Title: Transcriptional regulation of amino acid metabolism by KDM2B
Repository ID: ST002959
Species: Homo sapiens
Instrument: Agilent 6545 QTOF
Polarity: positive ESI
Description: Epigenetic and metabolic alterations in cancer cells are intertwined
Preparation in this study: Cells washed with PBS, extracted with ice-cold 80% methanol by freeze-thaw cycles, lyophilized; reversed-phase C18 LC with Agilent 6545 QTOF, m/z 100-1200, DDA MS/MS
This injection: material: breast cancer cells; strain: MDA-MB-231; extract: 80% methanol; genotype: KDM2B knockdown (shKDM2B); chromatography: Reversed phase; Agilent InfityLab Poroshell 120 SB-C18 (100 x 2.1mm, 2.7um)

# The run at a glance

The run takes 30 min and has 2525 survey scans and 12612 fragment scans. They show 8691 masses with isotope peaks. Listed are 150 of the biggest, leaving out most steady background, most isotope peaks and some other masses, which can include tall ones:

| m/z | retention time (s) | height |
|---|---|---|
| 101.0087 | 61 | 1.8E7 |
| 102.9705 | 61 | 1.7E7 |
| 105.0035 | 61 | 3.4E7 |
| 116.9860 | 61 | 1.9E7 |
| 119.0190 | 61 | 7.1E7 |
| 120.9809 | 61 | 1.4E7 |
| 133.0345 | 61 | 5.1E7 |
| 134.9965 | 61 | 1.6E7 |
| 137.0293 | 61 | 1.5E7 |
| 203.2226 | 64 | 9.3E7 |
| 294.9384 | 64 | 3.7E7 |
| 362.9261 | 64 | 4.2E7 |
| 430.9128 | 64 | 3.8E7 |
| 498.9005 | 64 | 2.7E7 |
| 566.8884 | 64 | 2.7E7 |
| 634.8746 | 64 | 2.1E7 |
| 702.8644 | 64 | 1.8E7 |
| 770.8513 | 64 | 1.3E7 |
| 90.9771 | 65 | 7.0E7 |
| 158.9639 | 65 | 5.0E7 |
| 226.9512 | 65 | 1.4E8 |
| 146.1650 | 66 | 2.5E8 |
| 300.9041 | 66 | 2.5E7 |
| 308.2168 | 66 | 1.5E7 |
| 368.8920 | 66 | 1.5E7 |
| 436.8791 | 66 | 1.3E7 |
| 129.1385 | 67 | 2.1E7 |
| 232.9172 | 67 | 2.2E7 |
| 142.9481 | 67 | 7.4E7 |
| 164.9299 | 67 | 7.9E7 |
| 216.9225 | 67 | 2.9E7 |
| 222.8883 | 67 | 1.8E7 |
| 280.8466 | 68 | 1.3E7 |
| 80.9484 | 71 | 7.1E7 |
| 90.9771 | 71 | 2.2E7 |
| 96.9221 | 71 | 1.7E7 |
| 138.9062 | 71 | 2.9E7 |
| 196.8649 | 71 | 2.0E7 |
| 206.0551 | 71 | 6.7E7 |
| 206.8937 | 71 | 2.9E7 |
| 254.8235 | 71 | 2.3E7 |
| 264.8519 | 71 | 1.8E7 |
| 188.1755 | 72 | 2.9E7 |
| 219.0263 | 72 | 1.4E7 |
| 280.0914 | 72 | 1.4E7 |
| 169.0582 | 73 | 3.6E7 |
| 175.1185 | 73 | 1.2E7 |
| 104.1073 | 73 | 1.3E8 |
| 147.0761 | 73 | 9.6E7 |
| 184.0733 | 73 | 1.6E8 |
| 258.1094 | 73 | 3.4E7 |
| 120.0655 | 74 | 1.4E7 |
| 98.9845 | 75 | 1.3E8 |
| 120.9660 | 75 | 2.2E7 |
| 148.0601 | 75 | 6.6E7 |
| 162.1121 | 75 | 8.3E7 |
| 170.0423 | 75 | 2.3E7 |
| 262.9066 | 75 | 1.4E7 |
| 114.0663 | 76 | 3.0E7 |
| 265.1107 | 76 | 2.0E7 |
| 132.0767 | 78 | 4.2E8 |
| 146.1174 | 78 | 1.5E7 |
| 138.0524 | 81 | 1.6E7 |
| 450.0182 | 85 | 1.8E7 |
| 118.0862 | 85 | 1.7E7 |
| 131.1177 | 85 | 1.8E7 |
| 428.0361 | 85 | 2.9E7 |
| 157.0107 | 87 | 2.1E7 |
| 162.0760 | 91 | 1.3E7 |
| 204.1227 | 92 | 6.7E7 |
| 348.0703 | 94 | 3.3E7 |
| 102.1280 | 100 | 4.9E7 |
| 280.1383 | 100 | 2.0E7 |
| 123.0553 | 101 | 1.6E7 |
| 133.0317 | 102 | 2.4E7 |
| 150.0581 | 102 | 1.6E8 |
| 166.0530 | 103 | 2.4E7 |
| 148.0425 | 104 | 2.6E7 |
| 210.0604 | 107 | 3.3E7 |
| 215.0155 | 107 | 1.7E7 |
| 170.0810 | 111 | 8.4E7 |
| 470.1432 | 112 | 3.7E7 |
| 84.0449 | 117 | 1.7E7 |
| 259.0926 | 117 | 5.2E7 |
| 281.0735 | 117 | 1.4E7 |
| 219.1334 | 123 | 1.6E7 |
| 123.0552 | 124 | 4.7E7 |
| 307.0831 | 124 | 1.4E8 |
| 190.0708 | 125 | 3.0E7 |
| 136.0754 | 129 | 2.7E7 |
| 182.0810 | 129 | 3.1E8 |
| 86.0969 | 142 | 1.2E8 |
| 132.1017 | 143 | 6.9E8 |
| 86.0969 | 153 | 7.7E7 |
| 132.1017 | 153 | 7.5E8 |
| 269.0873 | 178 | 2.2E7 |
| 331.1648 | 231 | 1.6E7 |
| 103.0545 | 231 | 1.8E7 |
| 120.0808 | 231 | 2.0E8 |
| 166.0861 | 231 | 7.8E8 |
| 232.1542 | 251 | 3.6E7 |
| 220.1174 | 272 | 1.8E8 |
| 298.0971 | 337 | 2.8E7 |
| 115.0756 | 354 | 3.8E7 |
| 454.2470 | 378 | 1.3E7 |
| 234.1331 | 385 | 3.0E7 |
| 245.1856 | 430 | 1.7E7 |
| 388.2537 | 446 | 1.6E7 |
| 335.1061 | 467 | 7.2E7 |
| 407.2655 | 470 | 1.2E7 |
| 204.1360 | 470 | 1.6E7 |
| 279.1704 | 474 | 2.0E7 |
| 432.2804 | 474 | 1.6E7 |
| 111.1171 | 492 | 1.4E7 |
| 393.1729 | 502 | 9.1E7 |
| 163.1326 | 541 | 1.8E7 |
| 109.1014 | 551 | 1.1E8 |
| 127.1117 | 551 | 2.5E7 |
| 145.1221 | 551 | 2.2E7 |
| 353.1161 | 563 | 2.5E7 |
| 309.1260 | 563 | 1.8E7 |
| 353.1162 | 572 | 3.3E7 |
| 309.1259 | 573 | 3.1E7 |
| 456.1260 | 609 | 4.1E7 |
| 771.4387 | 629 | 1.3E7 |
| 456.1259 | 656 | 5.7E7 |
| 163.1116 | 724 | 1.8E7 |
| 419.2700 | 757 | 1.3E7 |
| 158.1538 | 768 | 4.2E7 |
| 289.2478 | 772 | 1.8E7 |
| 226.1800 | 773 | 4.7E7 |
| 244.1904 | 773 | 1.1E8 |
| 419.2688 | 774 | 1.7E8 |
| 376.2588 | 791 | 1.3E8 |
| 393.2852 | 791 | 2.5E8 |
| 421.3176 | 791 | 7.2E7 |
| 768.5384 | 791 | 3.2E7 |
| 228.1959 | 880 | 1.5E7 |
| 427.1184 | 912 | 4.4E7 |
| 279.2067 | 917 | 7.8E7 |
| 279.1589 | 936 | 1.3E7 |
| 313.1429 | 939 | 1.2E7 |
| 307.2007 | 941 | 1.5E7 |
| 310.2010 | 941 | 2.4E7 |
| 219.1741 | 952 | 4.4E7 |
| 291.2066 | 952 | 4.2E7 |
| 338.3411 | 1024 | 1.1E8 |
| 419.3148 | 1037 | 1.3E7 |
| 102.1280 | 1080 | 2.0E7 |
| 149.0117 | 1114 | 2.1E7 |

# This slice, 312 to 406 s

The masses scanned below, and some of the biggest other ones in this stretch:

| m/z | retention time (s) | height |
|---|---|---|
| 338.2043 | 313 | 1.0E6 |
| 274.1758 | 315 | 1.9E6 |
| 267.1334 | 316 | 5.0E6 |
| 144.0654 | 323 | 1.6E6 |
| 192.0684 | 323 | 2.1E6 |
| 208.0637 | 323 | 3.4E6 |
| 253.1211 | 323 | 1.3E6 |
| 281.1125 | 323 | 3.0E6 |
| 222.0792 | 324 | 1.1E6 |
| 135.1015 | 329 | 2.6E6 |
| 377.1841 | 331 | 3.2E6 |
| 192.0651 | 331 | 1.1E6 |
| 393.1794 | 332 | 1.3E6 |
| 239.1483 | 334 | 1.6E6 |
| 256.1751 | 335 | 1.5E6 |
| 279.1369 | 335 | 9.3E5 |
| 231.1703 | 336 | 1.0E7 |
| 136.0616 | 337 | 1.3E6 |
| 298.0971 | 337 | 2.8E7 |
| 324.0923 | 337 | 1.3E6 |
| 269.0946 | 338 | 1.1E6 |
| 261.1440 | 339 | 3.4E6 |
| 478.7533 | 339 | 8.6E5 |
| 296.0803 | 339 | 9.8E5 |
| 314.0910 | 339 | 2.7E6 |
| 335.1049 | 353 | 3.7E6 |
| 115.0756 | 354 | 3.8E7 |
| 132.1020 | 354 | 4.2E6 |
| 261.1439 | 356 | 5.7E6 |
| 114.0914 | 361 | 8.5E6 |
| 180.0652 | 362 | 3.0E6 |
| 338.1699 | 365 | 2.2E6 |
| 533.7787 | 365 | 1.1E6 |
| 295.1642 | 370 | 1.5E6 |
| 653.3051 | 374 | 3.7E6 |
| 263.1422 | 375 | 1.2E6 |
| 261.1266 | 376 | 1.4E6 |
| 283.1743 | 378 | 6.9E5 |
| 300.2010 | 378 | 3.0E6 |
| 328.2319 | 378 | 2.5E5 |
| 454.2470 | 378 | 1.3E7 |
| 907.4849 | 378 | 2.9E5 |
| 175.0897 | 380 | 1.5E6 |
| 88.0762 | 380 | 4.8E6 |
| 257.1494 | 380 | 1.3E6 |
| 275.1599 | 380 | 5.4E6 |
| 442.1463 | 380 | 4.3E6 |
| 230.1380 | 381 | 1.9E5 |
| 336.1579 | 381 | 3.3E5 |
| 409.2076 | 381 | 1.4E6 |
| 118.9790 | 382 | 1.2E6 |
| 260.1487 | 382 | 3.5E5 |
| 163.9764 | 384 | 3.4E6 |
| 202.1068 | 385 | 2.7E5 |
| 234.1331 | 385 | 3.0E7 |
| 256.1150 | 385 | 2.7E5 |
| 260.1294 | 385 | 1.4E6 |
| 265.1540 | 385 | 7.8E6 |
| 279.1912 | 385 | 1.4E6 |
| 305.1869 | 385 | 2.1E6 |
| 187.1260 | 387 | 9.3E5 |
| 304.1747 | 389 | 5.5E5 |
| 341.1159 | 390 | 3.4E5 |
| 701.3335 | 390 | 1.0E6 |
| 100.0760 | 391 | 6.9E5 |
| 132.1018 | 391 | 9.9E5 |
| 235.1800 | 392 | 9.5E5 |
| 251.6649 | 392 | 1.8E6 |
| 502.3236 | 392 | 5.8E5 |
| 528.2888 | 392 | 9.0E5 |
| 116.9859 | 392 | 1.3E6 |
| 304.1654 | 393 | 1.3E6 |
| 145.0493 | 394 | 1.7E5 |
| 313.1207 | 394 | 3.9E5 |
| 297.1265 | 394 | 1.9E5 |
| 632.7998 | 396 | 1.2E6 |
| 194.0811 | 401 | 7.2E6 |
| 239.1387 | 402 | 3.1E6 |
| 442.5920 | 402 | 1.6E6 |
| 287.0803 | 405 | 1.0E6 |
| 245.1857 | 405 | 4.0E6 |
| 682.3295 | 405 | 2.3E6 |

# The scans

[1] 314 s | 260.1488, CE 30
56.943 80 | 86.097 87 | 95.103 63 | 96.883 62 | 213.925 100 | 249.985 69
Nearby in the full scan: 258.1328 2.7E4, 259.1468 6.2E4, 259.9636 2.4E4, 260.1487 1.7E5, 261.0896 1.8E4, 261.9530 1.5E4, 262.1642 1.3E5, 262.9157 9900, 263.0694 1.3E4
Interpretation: Best ion formula, uncertain: C12H22NO5+. A better scan would help confirm this. Much of the strong signal is not assigned to this ion.

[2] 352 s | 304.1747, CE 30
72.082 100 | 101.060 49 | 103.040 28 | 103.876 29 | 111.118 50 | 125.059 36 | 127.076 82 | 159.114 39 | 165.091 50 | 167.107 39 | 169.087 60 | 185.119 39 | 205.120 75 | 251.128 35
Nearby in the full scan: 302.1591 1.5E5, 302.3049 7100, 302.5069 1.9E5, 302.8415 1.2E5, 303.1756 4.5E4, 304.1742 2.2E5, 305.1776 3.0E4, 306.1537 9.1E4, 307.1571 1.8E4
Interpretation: Best ion formula, uncertain: C14H26NO6+.
Peak assignments:
- m/z 251.128 C14H19O4+ (loss of 2 H2O + NH3)
- m/z 185.119 C10H17O3+
- m/z 169.087 C9H13O3+
- m/z 167.107 C10H15O2+
- m/z 165.091 C10H13O2+
- m/z 127.076 C7H11O2+
- m/z 125.059 C7H9O2+
- m/z 111.118 C8H15+
- m/z 103.040 C4H7O3+
- m/z 101.060 C5H9O2+
- m/z 72.082 C4H10N+

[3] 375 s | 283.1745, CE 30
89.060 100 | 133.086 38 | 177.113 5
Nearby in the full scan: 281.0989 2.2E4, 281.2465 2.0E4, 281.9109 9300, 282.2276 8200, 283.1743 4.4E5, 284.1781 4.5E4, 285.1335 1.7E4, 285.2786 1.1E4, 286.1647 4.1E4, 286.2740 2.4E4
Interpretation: Level 2: Hexaethylene glycol | C12H26O7 | [M+H]+ | OCCOCCOCCOCCOCCOCCO.
Peak assignments:
- m/z 177.113 C8H17O4+ from *CCOCCOCCOCCO
- m/z 133.086 C6H13O3+ from *CCOCCOCCO
- m/z 89.060 C4H9O2+ from *CCOCCO

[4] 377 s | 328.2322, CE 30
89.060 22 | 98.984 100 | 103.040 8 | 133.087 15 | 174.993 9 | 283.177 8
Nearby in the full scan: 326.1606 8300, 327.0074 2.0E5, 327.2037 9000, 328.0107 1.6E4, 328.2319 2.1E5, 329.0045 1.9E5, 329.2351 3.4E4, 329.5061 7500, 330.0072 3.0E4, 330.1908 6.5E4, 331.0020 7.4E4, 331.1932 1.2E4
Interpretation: Best ion formula, uncertain: C14H34NO7+. Much of the strong signal is not assigned to this ion.

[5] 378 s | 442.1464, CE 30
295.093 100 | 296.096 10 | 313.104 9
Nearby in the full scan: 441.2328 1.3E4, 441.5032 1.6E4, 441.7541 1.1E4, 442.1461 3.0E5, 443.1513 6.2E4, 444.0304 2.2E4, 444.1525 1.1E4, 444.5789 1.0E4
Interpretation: C19H19N7O6, seen as [M+H]+. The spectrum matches folic acid, Nc1nc(=O)c2nc(CNc3ccc(C(=O)NC(CCC(=O)O)C(=O)O)cc3)cnc2[nH]1 (MSI level 2). (Organic acids and derivatives / Carboxylic acids and derivatives).
Peak assignments:
- m/z 295.093 C13H15N2O6+

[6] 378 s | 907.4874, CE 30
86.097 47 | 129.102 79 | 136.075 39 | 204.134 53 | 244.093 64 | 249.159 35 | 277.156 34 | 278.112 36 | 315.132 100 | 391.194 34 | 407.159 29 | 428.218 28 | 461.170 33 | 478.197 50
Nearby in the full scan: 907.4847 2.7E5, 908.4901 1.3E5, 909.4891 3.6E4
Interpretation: Low-mass fragments fit 129.102 C6H13N2O+, 86.097 C5H12N+. Often a marker: 86.097 (leucine or isoleucine immonium); isomers are possible. Formula: undetermined. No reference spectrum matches.

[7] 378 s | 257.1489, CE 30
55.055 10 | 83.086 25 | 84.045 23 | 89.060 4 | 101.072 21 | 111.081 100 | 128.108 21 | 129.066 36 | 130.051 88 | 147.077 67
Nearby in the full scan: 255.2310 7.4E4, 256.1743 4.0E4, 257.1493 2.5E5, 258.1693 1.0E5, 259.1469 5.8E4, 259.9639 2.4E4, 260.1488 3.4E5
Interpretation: Ion C12H21N2O4+, likely [M+H]+ of C12H20N2O4; structure open. Class: Carboxylic acids and derivatives.
Ranked candidates for C12H20N2O4 [M+H]+:
- N(2)-[(2E)-3-methylhex-2-enoyl]-glutamine, CCCC(C)=CC(=O)NC(CCC(N)=O)C(=O)O: 0.17
- 5-amino-2-(hept-2-enoylamino)-5-oxopentanoic acid, CCCCC=CC(=O)NC(CCC(N)=O)C(=O)O (in silico): 0.06
- none of these: 0.77
Peak assignments:
- m/z 147.077 C5H11N2O3+
- m/z 130.051 C5H8NO3+
- m/z 129.066 C5H9N2O2+
- m/z 128.108 C7H14NO+
- m/z 111.081 C7H11O+
- m/z 101.072 C4H9N2O+
- m/z 89.060 C4H9O2+
- m/z 84.045 C4H6NO+
- m/z 83.086 C6H11+
- m/z 55.055 C4H7+

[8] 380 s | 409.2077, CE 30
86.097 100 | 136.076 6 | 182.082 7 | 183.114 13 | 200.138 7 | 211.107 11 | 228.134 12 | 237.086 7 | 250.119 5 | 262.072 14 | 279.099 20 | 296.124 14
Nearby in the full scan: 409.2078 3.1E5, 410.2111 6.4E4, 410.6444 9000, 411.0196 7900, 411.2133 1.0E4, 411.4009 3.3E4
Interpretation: Tentatively Ile-Asn-Tyr, CCC(C)C(N)C(=O)NC(CC(N)=O)C(=O)NC(Cc1ccc(O)cc1)C(=O)O or a related isomer (C19H28N4O6, [M+H]+). Class: Polypeptides.
Ranked candidates for C19H28N4O6 [M+H]+:
- Ile-Asn-Tyr, CCC(C)C(N)C(=O)NC(CC(N)=O)C(=O)NC(Cc1ccc(O)cc1)C(=O)O: 0.17
- Leu-Asn-Tyr, CC(C)CC(N)C(=O)NC(CC(N)=O)C(=O)NC(Cc1ccc(O)cc1)C(=O)O: 0.14
- none of these: 0.69
Peak assignments:
- m/z 279.099 C13H15N2O5+
- m/z 262.072 C13H12NO5+
- m/z 250.119 C12H16N3O3+
- m/z 183.114 C9H15N2O2+
- m/z 182.082 C9H12NO3+
- m/z 136.076 C8H10NO+
- m/z 86.097 C5H12N+

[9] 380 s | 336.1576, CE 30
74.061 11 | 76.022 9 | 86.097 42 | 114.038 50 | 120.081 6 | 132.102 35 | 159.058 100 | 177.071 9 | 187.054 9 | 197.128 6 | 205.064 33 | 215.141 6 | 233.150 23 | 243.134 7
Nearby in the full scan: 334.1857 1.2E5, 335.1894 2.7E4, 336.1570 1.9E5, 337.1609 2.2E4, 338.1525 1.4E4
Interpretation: Low-mass fragments fit 120.081 C8H10N+, 86.097 C5H12N+, 74.061 C3H8NO+. Often a marker: 86.097 (leucine or isoleucine immonium); isomers are possible. Formula: undetermined. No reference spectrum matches.

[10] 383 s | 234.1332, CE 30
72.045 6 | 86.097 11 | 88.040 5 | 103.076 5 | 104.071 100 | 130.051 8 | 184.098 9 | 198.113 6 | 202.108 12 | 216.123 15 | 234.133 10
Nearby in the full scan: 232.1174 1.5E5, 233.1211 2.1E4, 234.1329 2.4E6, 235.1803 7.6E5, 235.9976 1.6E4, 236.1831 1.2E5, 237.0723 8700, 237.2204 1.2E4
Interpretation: Tentatively Methyl pantothenate, COC(=O)CCNC(=O)C(O)C(C)(C)CO (C10H19NO5, [M+H]+). Class: Carboxylic acids and derivatives.
Ranked candidates for C10H19NO5 [M+H]+:
- Methyl pantothenate, COC(=O)CCNC(=O)C(O)C(C)(C)CO: 0.65
- none of these: 0.35
Peak assignments:
- m/z 234.133 C10H20NO5+ (precursor)
- m/z 216.123 C10H18NO4+ (loss of H2O)
- m/z 202.108 C9H16NO4+ (loss of CH4O)
- m/z 198.113 C10H16NO3+ (loss of 2 H2O)
- m/z 184.098 C9H14NO3+
- m/z 130.051 C5H8NO3+
- m/z 104.071 C4H10NO2+
- m/z 103.076 C5H11O2+
- m/z 88.040 C3H6NO2+
- m/z 86.097 C5H12N+
- m/z 72.045 C3H6NO+

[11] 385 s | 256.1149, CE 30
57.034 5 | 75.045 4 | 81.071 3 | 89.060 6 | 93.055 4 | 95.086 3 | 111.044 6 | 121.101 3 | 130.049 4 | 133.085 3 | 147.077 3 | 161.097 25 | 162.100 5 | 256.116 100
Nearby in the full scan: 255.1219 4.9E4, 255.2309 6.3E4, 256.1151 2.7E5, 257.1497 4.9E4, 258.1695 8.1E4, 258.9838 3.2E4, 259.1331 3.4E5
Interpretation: Elutes with scan 10, and the two masses fit one molecule, C10H19NO5, as [M+H]+ there and [M+Na]+ here. The ion is then C10H19NNaO5+.

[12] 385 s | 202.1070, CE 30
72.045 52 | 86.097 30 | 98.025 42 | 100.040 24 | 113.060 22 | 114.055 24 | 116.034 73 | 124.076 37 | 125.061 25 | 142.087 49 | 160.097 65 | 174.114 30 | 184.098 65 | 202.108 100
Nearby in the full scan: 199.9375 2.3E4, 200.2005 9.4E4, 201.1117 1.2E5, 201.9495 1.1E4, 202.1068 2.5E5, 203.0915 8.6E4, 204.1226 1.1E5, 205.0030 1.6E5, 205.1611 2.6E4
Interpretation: [M+H-H2O]+ of C9H17NO5; probably pantothenic acid, CC(C)(CO)C(O)C(=O)NCCC(=O)O or a near isomer. Class: Organooxygen compounds.
Ranked candidates for C9H17NO5 [M+H-H2O]+:
- pantothenic acid, CC(C)(CO)C(O)C(=O)NCCC(=O)O: 0.45
- none of these: 0.55
Peak assignments:
- m/z 202.108 C9H16NO4+ (precursor)
- m/z 184.098 C9H14NO3+ (loss of H2O)
- m/z 174.114 C8H16NO3+ (loss of CO)
- m/z 160.097 C7H14NO3+ (loss of C2H2O)
- m/z 142.087 C7H12NO2+ (loss of C2H4O2)
- m/z 125.061 C7H9O2+ (loss of C2H7NO2)
- m/z 124.076 C7H10NO+ (loss of C2H6O3)
- m/z 116.034 C4H6NO3+ (loss of C5H10O)
- m/z 114.055 C5H8NO2+ (loss of C4H8O2)
- m/z 113.060 C6H9O2+ (loss of C3H7NO2)
- m/z 100.040 C4H6NO2+
- m/z 98.025 C4H4NO2+
- m/z 86.097 C5H12N+
- m/z 72.045 C3H6NO+

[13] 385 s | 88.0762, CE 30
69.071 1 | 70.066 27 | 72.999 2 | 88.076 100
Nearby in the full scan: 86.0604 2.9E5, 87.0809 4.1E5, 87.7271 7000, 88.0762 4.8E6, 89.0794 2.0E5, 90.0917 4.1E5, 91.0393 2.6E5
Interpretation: Composition C4H10NO+; not identified further.
Ranked candidates:
- Diethanolamine, OCCNCCO as [M+H-H2O]+: 0.28
- 1,2-dimethylaziridin-2-ol, CN1CC1(C)O as [M+H]+: 0.05
- 2-(1-Aziridinyl)ethanol, OCCN1CC1 as [M+H]+: 0.04
- none of these: 0.63
Peak assignments:
- m/z 88.076 C4H10NO+ (precursor)
- m/z 70.066 C4H8N+ (loss of H2O)

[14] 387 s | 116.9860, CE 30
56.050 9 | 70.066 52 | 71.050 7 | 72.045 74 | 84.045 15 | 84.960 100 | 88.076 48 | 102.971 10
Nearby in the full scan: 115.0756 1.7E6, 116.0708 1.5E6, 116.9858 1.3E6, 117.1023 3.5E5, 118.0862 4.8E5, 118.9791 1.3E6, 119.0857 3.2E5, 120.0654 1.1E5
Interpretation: Mass differences fit CH4O to 84.960. Formula: undetermined. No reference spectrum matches.

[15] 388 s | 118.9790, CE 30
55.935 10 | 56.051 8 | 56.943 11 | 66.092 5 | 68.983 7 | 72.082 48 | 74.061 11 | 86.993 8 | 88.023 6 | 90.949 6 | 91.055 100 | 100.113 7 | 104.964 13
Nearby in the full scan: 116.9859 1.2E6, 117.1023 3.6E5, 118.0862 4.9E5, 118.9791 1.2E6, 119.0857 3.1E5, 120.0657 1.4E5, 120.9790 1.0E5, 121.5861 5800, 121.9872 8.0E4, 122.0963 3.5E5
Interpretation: Likely inorganic or metal-containing ion. A better scan would help confirm this.

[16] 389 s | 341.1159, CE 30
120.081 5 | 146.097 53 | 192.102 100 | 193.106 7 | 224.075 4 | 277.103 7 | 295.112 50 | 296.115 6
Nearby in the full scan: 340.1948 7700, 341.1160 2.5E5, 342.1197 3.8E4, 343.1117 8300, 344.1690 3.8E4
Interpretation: Ion C15H21N2O5S+, likely [M+H]+ of C15H20N2O5S; structure open. Class: Carboxylic acids and derivatives.
Ranked candidates for C15H20N2O5S [M+H]+:
- CC(NC(Cc1ccccc1)C(=O)O)C(=O)NC(CS)C(=O)O (in silico): 0.15
- CC(NC(Cc1ccccc1)C(=O)NC(CS)C(=O)O)C(=O)O (in silico): 0.04
- none of these: 0.81
Peak assignments:
- m/z 295.112 C14H19N2O3S+ (loss of CH2O2)
- m/z 224.075 C11H14NO2S+
- m/z 146.097 C10H12N+
- m/z 120.081 C8H10N+

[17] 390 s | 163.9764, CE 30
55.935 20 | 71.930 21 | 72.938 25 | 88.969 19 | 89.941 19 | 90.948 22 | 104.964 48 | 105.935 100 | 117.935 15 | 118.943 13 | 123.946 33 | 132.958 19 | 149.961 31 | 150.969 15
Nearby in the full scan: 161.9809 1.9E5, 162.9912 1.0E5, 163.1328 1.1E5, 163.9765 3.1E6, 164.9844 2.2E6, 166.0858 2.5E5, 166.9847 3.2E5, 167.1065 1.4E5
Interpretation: Likely inorganic or metal-containing ion.

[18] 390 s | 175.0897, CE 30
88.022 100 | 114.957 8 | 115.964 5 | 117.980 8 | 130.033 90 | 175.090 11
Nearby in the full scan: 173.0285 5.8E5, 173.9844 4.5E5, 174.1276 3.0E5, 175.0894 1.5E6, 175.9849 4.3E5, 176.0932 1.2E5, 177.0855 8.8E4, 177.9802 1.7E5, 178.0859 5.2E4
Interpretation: Ion C7H15N2OS+, likely [M+H]+ of C7H14N2OS; structure open.
Ranked candidates for C7H14N2OS [M+H]+:
- N,N-dimethylmorpholine-4-carbothioamide, CN(C)C(=S)N1CCOCC1: 0.37
- none of these: 0.63
Peak assignments:
- m/z 175.090 C7H15N2OS+ (precursor)
- m/z 130.033 C5H8NOS+ (loss of C2H7N)
- m/z 88.022 C3H6NS+ (loss of C4H9NO)

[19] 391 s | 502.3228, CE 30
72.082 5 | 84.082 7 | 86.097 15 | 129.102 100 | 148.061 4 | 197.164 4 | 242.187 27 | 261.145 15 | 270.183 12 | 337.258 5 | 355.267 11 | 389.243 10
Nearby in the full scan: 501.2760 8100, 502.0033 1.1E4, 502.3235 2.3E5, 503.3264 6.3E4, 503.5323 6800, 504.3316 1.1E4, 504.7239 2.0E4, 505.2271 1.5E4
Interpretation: Ion C23H44N5O7+, likely [M+H]+ of C23H43N5O7; structure open. Class: Polypeptides.
Peak assignments:
- m/z 270.183 C13H24N3O3+
- m/z 261.145 C11H21N2O5+
- m/z 242.187 C12H24N3O2+
- m/z 148.061 C5H10NO4+
- m/z 129.102 C6H13N2O+
- m/z 86.097 C5H12N+
- m/z 84.082 C5H10N+
- m/z 72.082 C4H10N+

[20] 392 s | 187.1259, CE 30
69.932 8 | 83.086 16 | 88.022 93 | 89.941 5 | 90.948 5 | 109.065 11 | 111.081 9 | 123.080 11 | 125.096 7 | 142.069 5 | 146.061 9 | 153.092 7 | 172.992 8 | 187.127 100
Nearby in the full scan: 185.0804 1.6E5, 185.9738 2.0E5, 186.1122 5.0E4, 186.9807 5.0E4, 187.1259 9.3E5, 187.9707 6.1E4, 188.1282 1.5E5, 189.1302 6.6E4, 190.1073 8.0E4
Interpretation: Best ion formula, uncertain: C9H19N2S+. A better scan would help confirm this.
Ranked candidates for C9H18N2S [M+H]+:
- 3-cyclohexyl-1,1-dimethylthiourea, CN(C)C(=S)NC1CCCCC1: 0.28
- none of these: 0.72
Peak assignments:
- m/z 187.127 C9H19N2S+ (precursor)
- m/z 142.069 C7H12NS+ (loss of C2H7N)
- m/z 88.022 C3H6NS+ (loss of C6H13N)
- m/z 83.086 C6H11+

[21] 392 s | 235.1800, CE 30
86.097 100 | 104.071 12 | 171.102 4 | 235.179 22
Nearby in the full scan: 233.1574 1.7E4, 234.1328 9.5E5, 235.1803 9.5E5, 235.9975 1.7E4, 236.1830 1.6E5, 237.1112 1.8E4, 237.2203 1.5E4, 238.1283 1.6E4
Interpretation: Ion C14H23N2O+, likely [M+H]+ of C14H22N2O; structure open.
Peak assignments:
- m/z 235.179 C14H23N2O+ (precursor)
- m/z 86.097 C5H12N+

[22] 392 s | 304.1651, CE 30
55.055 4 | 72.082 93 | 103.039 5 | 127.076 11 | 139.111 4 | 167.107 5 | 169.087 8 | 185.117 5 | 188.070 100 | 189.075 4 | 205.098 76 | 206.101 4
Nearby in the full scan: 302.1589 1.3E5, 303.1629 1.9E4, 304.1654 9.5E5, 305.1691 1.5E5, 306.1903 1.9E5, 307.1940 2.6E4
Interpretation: [M+H]+ of C16H21N3O3; probably Val-trp, CC(C)C(N)C(=O)NC(Cc1c[nH]c2ccccc12)C(=O)O or a near isomer. Class: Carboxylic acids and derivatives.
Peak assignments:
- m/z 205.098 C11H13N2O2+ (loss of C5H9NO)
- m/z 188.070 C11H10NO2+
- m/z 169.087 C9H13O3+
- m/z 167.107 C10H15O2+
- m/z 127.076 C7H11O2+
- m/z 103.039 C4H7O3+
- m/z 72.082 C4H10N+
- m/z 55.055 C4H7+

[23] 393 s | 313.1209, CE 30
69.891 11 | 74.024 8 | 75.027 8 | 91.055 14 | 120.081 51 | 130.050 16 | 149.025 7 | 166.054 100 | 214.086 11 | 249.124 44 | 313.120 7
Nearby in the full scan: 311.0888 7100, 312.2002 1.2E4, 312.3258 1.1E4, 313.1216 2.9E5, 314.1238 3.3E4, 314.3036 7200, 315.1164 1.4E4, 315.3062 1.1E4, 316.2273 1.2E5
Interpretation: Tentatively CS(=O)CCC(NC(=O)C(N)Cc1ccccc1)C(=O)O or a related isomer (C14H20N2O4S, [M+H]+).
Peak assignments:
- m/z 313.120 C14H21N2O4S+ (precursor)
- m/z 249.124 C13H17N2O3+ (loss of CH4OS)
- m/z 214.086 C13H12NO2+
- m/z 166.054 C5H12NO3S+
- m/z 149.025 C8H5O3+
- m/z 130.050 C5H8NO3+
- m/z 120.081 C8H10N+
- m/z 91.055 C7H7+
- m/z 75.027 C3H7S+
- m/z 74.024 C2H4NO2+

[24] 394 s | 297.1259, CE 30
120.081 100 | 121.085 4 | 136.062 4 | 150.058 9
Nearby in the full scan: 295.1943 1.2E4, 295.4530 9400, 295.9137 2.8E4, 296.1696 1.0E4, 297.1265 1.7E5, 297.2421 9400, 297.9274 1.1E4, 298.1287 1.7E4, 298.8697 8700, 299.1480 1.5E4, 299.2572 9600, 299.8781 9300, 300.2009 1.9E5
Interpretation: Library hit: H-Phe-Met-OH; C14H20N2O3S; [M+H]+; CSCCC(NC(=O)C(N)Cc1ccccc1)C(=O)O. Class: Organic acids and derivatives > Carboxylic acids and derivatives.
Peak assignments:
- m/z 150.058 C5H12NO2S+ from *NC(CCSC)C(=O)O
- m/z 120.081 C8H10N+ phenylalanine immonium

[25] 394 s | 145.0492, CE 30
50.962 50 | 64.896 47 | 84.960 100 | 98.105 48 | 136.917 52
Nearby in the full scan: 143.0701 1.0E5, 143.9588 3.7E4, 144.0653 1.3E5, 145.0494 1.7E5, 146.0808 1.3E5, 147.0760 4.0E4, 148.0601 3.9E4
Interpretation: Best ion formula, uncertain: C6H9O4+. Possibly formed in the source. Much of the strong signal is not assigned to this ion.

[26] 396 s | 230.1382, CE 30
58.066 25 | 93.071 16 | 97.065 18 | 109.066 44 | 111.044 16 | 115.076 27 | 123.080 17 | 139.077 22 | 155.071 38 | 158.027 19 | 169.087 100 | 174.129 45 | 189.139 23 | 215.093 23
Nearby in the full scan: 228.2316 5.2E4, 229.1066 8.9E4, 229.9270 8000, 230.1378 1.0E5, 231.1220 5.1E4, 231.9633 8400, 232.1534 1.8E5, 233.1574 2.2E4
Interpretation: Best ion formula, uncertain: C11H20NO4+.
Ranked candidates for C11H16O4 [M+NH4]+:
- Gulypyrone A, COc1cc(=O)oc(C(C)C(C)O)c1C: 0.11
- none of these: 0.89
Peak assignments:
- m/z 169.087 C9H13O3+ (loss of C2H7NO)
- m/z 155.071 C8H11O3+ (loss of C3H9NO)
- m/z 123.080 C8H11O+
- m/z 115.076 C6H11O2+
- m/z 111.044 C6H7O2+
- m/z 109.066 C7H9O+
- m/z 97.065 C6H9O+
- m/z 93.071 C7H9+
- m/z 58.066 C3H8N+

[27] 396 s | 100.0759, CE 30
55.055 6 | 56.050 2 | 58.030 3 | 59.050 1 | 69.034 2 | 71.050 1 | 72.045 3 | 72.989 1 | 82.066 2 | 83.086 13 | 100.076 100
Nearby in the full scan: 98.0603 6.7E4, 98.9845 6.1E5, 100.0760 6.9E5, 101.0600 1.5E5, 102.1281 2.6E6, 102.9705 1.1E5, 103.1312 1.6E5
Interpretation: Best ion formula, uncertain: C5H10NO+.
Peak assignments:
- m/z 100.076 C5H10NO+ (precursor)
- m/z 82.066 C5H8N+ (loss of H2O)
- m/z 72.045 C3H6NO+ (loss of C2H4)
- m/z 71.050 C4H7O+ (loss of CH3N)
- m/z 69.034 C4H5O+ (loss of CH5N)
- m/z 59.050 C3H7O+ (loss of C2H3N)
- m/z 58.030 C2H4NO+ (loss of C3H6)
- m/z 56.050 C3H6N+ (loss of C2H4O)
- m/z 55.055 C4H7+ (loss of CH3NO)

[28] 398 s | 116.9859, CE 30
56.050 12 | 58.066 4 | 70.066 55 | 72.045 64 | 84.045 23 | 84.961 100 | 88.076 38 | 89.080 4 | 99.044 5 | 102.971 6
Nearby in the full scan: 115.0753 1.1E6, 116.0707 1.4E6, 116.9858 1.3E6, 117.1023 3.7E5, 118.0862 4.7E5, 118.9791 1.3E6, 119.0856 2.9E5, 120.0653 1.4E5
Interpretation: Mass differences fit CH4O to 84.961. Formula: undetermined. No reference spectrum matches.

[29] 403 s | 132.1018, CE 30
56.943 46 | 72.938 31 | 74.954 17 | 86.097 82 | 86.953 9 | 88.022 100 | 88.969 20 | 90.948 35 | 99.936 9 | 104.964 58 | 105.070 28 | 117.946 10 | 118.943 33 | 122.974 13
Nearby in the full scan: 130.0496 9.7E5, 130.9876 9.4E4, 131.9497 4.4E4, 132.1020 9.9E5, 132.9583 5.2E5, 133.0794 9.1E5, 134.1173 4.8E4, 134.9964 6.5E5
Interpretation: Composition C6H14NO2+; not identified further. Much of the strong signal is not assigned to this ion.

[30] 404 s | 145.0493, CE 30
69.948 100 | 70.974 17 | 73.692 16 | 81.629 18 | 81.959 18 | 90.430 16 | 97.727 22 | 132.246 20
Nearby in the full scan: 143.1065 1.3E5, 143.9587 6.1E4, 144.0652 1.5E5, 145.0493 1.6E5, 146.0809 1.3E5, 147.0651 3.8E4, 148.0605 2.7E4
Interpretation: Best ion formula, uncertain: C6H9O4+. Much of the strong signal is not assigned to this ion.

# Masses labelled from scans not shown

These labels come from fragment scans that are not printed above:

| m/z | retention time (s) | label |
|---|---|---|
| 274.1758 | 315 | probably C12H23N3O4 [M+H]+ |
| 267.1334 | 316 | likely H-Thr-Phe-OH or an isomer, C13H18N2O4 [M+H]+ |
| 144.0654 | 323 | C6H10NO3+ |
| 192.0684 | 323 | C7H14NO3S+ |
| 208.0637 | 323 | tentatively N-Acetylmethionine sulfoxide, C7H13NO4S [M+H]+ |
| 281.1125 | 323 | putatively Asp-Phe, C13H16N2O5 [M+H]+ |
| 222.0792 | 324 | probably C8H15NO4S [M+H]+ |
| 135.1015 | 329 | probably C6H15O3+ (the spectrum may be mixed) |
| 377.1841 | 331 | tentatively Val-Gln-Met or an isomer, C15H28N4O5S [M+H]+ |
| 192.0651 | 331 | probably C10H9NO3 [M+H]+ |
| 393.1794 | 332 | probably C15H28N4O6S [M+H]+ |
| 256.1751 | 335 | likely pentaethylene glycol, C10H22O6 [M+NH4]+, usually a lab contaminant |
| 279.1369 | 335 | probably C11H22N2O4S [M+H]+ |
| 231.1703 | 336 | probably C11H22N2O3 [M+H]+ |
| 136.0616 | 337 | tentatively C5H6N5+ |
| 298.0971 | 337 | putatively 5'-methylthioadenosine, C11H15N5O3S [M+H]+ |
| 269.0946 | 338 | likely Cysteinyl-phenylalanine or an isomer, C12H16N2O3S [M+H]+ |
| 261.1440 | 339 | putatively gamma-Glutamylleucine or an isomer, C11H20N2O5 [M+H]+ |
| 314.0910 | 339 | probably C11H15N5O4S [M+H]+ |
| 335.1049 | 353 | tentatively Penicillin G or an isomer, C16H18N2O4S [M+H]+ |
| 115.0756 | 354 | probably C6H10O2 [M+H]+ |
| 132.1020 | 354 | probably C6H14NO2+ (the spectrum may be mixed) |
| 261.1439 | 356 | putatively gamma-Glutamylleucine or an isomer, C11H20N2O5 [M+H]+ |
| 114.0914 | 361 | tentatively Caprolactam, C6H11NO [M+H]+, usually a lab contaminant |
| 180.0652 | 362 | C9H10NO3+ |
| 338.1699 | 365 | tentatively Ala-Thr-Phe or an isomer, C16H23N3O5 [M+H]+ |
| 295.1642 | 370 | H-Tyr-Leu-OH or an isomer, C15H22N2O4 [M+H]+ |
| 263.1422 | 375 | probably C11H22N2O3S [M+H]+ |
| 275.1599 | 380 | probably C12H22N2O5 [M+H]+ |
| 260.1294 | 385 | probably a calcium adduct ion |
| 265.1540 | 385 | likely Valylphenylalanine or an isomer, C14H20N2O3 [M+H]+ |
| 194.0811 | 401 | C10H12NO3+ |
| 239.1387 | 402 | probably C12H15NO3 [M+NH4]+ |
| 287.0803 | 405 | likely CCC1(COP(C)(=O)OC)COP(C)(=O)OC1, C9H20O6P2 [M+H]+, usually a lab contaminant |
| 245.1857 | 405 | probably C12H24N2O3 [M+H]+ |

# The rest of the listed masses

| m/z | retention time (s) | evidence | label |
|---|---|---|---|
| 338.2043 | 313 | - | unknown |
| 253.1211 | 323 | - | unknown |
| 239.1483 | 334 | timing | probably [M+H]+ of the molecule that gives 256.1751 (likely pentaethylene glycol), usually a lab contaminant |
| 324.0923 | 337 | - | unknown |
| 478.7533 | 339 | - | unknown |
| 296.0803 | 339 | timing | probably [M+H-H2O]+ of the molecule that gives 314.0910 (C11H15N5O4S) |
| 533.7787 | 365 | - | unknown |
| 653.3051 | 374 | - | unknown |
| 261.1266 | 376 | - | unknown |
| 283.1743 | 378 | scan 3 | putatively Hexaethylene glycol, C12H26O7 [M+H]+, usually a lab contaminant |
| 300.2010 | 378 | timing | probably [M+NH4]+ of the molecule that gives 283.1743 (putatively Hexaethylene glycol), usually a lab contaminant |
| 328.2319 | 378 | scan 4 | tentatively C14H34NO7+ (the spectrum may be mixed) |
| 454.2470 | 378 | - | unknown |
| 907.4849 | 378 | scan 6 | unknown |
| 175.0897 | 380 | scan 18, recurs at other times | probably C7H14N2OS [M+H]+ (perhaps background, or a peak's tail) |
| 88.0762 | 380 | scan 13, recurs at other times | C4H10NO+ (perhaps background, or a peak's tail) |
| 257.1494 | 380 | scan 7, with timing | probably [M+H-H2O]+ of the molecule that gives 275.1599 (C12H22N2O5) |
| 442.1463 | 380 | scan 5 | putatively folic acid, C19H19N7O6 [M+H]+ |
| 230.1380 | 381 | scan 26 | tentatively C11H20NO4+ |
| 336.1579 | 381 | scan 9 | unknown |
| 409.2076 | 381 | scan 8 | tentatively Ile-Asn-Tyr or an isomer, C19H28N4O6 [M+H]+ |
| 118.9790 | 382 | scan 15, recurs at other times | probably an inorganic or metal-containing ion (perhaps background, or a peak's tail) |
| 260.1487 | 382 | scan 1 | tentatively C12H22NO5+ (the spectrum may be mixed) |
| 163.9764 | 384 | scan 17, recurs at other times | probably an inorganic or metal-containing ion (perhaps background, or a peak's tail) |
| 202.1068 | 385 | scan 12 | likely pantothenic acid or an isomer, C9H17NO5 [M+H-H2O]+ |
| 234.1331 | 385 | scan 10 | tentatively Methyl pantothenate, C10H19NO5 [M+H]+ |
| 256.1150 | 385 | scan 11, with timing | probably [M+Na]+ of the molecule that gives 234.1331 (tentatively Methyl pantothenate) |
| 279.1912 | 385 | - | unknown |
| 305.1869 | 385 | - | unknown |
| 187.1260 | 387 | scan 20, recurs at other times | tentatively C9H19N2S+ (perhaps background, or a peak's tail) |
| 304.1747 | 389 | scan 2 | tentatively C14H26NO6+ |
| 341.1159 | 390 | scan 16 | probably C15H20N2O5S [M+H]+ |
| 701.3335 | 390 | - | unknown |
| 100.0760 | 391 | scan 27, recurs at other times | tentatively C5H10NO+ (perhaps background, or a peak's tail) |
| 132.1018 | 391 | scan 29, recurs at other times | probably C6H14NO2+ (the spectrum may be mixed) (perhaps background, or a peak's tail) |
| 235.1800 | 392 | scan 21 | probably C14H22N2O [M+H]+ |
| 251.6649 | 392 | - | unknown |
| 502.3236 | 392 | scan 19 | probably C23H43N5O7 [M+H]+ |
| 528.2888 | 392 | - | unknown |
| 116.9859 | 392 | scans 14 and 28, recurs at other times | unknown (perhaps background, or a peak's tail) |
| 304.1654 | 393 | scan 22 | likely Val-trp or an isomer, C16H21N3O3 [M+H]+ |
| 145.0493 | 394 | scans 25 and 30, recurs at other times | tentatively C6H9O4+ (the spectrum may be mixed) (perhaps background, or a peak's tail) |
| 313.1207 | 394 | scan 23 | tentatively CS(=O)CCC(NC(=O)C(N)Cc1ccccc1)C(=O)O or an isomer, C14H20N2O4S [M+H]+ |
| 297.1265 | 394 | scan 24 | putatively H-Phe-Met-OH, C14H20N2O3S [M+H]+ |
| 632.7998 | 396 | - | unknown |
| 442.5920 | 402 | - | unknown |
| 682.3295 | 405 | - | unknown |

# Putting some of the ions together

- At 335 s, 2 masses probably come from one molecule, likely pentaethylene glycol (C10H22O6), usually a lab contaminant: 256.1751 [M+NH4]+ and 239.1483 [M+H]+.
- At 339 s, 2 masses probably come from one molecule, C11H15N5O4S: 314.0910 [M+H]+ and 296.0803 [M+H-H2O]+.
- At 378 s, 2 masses probably come from one molecule, putatively Hexaethylene glycol (C12H26O7), usually a lab contaminant: 283.1743 [M+H]+ and 300.2010 [M+NH4]+.
- At 380 s, 2 masses probably come from one molecule, C12H22N2O5: 275.1599 [M+H]+ and 257.1494 [M+H-H2O]+.
- At 385 s, 2 masses probably come from one molecule, tentatively Methyl pantothenate (C10H19NO5): 234.1331 [M+H]+ and 256.1150 [M+Na]+.